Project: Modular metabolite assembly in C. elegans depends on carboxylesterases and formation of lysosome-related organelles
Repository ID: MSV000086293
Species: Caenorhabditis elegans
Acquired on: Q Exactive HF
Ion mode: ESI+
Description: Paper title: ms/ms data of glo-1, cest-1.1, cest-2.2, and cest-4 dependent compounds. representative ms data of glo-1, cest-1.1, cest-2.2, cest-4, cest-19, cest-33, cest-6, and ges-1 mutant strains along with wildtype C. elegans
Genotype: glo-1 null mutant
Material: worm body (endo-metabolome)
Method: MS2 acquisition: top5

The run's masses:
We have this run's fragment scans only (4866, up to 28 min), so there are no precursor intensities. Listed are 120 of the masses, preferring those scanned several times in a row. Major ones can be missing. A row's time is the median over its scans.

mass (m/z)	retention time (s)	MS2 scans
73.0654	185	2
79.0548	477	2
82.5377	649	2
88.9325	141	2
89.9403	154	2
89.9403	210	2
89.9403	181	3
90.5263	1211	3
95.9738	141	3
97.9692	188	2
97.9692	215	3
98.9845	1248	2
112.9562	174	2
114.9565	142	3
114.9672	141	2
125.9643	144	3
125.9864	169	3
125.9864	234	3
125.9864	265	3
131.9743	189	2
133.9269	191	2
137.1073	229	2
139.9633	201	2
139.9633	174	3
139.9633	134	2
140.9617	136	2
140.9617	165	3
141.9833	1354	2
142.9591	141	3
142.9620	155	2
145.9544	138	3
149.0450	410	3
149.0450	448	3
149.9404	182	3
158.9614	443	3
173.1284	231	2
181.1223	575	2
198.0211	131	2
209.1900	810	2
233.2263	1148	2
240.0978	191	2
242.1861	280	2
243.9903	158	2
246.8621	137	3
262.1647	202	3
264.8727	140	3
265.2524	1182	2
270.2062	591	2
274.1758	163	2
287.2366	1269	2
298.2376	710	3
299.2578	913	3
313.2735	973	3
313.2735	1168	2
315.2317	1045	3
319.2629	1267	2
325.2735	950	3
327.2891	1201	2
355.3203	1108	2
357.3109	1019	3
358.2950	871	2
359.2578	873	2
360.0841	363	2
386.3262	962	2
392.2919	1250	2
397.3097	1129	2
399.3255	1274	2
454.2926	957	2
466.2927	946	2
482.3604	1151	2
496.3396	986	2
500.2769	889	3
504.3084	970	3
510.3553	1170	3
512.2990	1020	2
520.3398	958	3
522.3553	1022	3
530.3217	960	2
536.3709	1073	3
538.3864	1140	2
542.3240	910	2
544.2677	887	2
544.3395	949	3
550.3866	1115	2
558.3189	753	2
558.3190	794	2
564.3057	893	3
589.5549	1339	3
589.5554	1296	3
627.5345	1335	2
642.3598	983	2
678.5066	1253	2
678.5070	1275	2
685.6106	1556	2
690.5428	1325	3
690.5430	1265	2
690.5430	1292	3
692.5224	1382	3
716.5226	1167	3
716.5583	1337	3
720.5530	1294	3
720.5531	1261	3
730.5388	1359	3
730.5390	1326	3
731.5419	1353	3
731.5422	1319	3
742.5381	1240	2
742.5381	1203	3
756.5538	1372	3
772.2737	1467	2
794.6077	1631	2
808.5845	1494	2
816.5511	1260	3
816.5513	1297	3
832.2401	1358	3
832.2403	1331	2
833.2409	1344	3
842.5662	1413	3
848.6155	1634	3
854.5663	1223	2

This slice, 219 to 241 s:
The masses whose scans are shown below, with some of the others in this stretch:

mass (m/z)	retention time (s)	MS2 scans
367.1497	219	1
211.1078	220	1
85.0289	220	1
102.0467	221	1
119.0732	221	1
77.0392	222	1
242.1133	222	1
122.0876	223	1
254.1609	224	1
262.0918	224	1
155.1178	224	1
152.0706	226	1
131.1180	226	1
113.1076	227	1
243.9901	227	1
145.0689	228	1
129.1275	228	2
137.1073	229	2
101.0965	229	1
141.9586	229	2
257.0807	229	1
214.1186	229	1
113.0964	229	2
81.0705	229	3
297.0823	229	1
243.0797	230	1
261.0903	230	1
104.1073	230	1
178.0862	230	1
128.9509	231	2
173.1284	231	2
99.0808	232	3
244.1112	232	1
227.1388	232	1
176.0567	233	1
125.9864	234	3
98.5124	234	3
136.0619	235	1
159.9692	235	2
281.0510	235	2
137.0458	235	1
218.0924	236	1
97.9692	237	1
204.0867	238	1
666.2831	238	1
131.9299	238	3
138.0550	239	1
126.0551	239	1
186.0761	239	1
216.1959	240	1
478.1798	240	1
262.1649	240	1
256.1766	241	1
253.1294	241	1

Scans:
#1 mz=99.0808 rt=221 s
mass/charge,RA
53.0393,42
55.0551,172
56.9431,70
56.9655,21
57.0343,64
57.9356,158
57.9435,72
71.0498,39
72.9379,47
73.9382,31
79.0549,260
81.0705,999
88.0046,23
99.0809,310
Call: Likely formula C6H10O ([M+H]+, ion C6H11O+).
Peaks:
99.0809: C6H11O+ (precursor)
81.0705: C6H9+ loss of H2O
57.0343: C3H5O+ loss of C3H6
55.0551: C4H7+ loss of C2H4O
53.0393: C4H5+ loss of C2H6O
Possible structures for C6H10O [M+H]+ (probability):
Cyclohexanone, O=C1CCCCC1 (0.10)
none of these (0.90)

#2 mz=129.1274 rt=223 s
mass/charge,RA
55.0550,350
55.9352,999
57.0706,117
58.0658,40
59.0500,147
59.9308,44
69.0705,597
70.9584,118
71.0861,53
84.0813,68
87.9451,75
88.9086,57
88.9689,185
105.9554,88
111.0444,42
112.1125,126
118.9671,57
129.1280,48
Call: Likely formula C8H16O ([M+H]+, ion C8H17O+).

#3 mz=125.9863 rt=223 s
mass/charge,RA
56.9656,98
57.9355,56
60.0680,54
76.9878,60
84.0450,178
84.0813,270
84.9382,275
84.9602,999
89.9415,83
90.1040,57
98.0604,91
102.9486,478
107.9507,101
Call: Likely inorganic or metal-containing ion.

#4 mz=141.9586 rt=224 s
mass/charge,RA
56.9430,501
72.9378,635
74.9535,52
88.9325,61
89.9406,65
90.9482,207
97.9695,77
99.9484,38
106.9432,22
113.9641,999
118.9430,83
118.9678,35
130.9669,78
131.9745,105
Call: Likely inorganic or metal-containing ion.

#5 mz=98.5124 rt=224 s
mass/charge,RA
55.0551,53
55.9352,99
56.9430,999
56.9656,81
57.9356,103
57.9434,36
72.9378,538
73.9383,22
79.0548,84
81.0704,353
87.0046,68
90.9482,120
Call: Formula: undetermined. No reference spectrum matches.

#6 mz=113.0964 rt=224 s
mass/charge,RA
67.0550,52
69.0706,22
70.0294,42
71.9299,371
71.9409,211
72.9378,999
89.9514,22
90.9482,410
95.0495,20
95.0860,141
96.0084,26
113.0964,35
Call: Tentative composition C7H13O+. Some main peaks are unassigned, so the spectrum may be mixed.

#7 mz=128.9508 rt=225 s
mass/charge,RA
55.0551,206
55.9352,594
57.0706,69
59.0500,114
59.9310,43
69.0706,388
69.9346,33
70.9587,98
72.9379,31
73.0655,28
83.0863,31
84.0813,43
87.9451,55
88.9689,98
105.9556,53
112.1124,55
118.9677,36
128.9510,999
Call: Formula: undetermined. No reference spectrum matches.

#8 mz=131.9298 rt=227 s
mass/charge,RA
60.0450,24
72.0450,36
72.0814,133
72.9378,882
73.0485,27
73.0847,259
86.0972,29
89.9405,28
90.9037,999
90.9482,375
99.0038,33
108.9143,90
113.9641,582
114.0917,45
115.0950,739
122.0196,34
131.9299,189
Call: Likely inorganic or metal-containing ion.

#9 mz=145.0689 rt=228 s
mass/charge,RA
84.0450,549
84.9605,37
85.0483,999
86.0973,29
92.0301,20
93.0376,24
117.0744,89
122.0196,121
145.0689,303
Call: Neutral losses: C2H4O2 to 85.0483. Formula: undetermined. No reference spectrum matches.

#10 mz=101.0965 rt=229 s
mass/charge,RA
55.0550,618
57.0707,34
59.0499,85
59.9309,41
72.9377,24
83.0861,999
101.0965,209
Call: Likely formula C6H12O ([M+H]+, ion C6H13O+).
Peaks:
101.0965: C6H13O+ (precursor)
83.0861: C6H11+ loss of H2O
59.0499: C3H7O+ loss of C3H6
55.0550: C4H7+ loss of C2H6O

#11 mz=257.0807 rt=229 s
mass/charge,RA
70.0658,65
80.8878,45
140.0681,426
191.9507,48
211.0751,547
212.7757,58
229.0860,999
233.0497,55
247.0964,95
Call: Tentative composition C15H13O4+.
Peaks:
229.0860: C14H13O3+ loss of CO

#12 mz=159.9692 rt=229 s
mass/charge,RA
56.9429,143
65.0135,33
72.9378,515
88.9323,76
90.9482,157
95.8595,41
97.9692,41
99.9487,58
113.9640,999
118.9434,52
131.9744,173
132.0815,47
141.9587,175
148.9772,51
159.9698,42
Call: Likely inorganic or metal-containing ion.

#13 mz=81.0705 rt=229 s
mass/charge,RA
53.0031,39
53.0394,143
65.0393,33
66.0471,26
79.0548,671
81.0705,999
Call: Neutral losses: C2H4 to 53.0394. By mass alone: 79.0548 C6H7+. Formula: undetermined. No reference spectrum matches.

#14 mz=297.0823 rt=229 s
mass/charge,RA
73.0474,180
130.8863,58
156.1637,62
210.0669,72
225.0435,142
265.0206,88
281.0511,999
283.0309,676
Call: Likely siloxane background ion.

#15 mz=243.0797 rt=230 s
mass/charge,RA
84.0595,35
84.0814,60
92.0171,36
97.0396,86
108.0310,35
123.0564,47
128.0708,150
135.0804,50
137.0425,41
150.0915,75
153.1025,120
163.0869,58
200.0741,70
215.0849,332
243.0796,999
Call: Tentative composition C10H15N2O3S+. This ion alone may not settle the call.
Peaks:
243.0796: C10H15N2O3S+ (precursor)
215.0849: C9H15N2O2S+ loss of CO
200.0741: C9H14NO2S+ loss of HNCO
163.0869: C9H11N2O+ loss of CH4O2S
153.1025: C8H13N2O+ loss of C2H2O2S
150.0915: C9H12NO+ loss of CH3NO2S
137.0425: C8H9S+
135.0804: C9H11O+
128.0708: C6H10NO2+
123.0564: C6H7N2O+
97.0396: C4H5N2O+
92.0171: C2H6NOS+
84.0814: C5H10N+

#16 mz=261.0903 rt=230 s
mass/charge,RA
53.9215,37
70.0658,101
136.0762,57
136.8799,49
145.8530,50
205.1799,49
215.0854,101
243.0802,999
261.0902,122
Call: Likely formula C10H16N2O4S ([M+H]+, ion C10H17N2O4S+). A better scan would help confirm this.
Peaks:
261.0902: C10H17N2O4S+ (precursor)
243.0802: C10H15N2O3S+ loss of H2O
215.0854: C9H15N2O2S+ loss of CH2O2
136.0762: C8H10NO+
70.0658: C4H8N+

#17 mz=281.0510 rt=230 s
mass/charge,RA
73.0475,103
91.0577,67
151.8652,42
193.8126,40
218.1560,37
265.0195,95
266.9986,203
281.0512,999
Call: Likely siloxane background ion.

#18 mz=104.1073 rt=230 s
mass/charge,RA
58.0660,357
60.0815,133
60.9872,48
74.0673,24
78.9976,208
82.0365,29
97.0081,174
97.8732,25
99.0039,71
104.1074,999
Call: Tentatively Choline, C[N+](C)(C)CCO (C5H14NO, [M]+).

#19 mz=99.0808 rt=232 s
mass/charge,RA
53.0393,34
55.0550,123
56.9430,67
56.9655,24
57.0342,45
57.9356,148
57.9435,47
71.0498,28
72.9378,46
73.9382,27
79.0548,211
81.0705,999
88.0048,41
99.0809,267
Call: Likely formula C6H10O ([M+H]+, ion C6H11O+).
Peaks:
99.0809: C6H11O+ (precursor)
81.0705: C6H9+ loss of H2O
57.0342: C3H5O+ loss of C3H6
55.0550: C4H7+ loss of C2H4O
Possible structures for C6H10O [M+H]+ (probability):
Cyclohexanone, O=C1CCCCC1 (0.10)
none of these (0.90)

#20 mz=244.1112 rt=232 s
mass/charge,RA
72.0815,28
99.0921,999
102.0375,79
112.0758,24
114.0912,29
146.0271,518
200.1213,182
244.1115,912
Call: Tentative composition C10H18N3O2S+.
Peaks:
244.1115: C10H18N3O2S+ (precursor)
146.0271: C5H8NO2S+ loss of C5H10N2
102.0375: C4H8NS+
99.0921: C5H11N2+

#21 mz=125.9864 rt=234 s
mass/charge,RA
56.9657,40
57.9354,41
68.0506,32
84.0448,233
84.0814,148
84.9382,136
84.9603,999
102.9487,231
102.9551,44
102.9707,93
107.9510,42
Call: Likely inorganic or metal-containing ion. A better scan would help confirm this.

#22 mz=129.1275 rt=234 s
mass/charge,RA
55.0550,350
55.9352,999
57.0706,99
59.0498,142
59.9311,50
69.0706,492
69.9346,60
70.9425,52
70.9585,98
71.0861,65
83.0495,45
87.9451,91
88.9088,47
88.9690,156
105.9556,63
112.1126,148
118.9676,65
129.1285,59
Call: Likely formula C8H16O ([M+H]+, ion C8H17O+).

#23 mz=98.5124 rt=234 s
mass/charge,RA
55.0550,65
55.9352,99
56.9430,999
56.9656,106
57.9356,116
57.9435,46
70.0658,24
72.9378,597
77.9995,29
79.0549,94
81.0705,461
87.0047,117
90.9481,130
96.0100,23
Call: Formula: undetermined. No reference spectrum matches.

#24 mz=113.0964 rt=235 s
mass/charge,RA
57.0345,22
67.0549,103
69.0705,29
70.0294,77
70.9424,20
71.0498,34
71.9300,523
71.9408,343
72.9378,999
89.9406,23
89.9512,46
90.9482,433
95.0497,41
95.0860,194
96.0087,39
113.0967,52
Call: Tentative composition C7H13O+. Some main peaks are unassigned, so the spectrum may be mixed.

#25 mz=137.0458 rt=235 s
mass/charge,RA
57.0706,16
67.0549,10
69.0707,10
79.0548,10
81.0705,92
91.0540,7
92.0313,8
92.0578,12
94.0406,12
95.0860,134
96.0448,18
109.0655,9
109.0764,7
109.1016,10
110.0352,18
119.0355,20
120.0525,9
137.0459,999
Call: Likely formula C5H4N4O ([M+H]+, ion C5H5N4O+).

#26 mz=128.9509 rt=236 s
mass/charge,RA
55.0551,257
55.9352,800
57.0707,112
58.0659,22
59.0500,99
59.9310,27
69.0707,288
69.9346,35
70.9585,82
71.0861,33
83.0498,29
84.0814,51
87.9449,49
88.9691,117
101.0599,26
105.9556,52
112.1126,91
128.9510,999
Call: Formula: undetermined. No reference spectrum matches.

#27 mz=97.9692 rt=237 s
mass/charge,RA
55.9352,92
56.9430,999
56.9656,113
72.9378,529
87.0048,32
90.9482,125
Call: Likely inorganic or metal-containing ion.

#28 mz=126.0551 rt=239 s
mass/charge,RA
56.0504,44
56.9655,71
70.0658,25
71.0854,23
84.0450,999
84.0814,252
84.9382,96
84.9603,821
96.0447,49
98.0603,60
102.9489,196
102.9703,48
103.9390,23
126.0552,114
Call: The ion is C6H8NO2+. Possibly formed in the source. Some main peaks are unassigned, so the spectrum may be mixed.

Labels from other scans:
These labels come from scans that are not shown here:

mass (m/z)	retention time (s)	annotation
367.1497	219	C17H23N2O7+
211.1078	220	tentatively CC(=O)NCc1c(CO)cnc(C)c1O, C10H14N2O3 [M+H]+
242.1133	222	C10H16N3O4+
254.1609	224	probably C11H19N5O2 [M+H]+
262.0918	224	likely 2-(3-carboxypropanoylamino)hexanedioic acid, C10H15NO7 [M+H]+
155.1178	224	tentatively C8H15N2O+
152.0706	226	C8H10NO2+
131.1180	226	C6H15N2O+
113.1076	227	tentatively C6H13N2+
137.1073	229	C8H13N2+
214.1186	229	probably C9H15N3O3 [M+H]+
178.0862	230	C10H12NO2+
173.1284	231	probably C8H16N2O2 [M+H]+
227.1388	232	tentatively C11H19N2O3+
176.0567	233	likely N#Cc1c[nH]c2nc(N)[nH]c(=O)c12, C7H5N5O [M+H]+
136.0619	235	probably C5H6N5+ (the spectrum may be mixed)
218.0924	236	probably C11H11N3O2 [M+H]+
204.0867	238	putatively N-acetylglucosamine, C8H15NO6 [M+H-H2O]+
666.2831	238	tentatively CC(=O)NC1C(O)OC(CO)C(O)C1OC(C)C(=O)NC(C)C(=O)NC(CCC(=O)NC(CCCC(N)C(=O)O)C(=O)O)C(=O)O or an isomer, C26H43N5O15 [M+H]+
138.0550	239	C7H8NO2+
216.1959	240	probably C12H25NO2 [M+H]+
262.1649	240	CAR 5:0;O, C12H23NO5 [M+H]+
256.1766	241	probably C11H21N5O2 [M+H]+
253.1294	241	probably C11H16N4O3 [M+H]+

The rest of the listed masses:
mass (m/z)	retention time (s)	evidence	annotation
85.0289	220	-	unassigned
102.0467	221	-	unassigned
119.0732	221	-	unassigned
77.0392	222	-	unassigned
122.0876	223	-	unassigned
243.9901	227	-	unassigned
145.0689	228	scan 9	unassigned
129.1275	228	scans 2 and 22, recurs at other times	probably C8H16O [M+H]+ (perhaps background, or a peak's tail)
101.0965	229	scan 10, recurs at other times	probably C6H12O [M+H]+ (perhaps background, or a peak's tail)
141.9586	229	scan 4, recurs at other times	probably an inorganic or metal-containing ion (perhaps background, or a peak's tail)
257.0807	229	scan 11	tentatively C15H13O4+
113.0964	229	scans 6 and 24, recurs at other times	tentatively C7H13O+ (the spectrum may be mixed) (perhaps background, or a peak's tail)
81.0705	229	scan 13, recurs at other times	unassigned (perhaps background, or a peak's tail)
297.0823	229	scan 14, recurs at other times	probably a siloxane background ion (perhaps background, or a peak's tail)
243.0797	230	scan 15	tentatively C10H15N2O3S+
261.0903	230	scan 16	probably C10H16N2O4S [M+H]+
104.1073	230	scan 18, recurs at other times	tentatively Choline, C5H14NO [M]+ (perhaps background, or a peak's tail)
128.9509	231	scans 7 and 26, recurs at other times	unassigned (perhaps background, or a peak's tail)
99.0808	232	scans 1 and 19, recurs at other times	probably C6H10O [M+H]+ (perhaps background, or a peak's tail)
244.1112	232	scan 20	tentatively C10H18N3O2S+
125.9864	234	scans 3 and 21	probably an inorganic or metal-containing ion
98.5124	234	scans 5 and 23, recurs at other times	unassigned (perhaps background, or a peak's tail)
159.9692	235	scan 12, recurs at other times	probably an inorganic or metal-containing ion (perhaps background, or a peak's tail)
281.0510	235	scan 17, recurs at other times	probably a siloxane background ion (perhaps background, or a peak's tail)
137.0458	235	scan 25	probably C5H4N4O [M+H]+
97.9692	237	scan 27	probably an inorganic or metal-containing ion
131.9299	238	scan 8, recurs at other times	probably an inorganic or metal-containing ion (perhaps background, or a peak's tail)
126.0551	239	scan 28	probably C6H8NO2+ (the spectrum may be mixed)
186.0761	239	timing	probably [M+H-2H2O]+ of the molecule that gives 204.0867 (putatively N-acetylglucosamine)
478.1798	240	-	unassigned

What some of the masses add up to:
- At 238 s, 2 masses probably come from one molecule, putatively N-acetylglucosamine (C8H15NO6): 204.0867 [M+H-H2O]+ and 186.0761 [M+H-2H2O]+.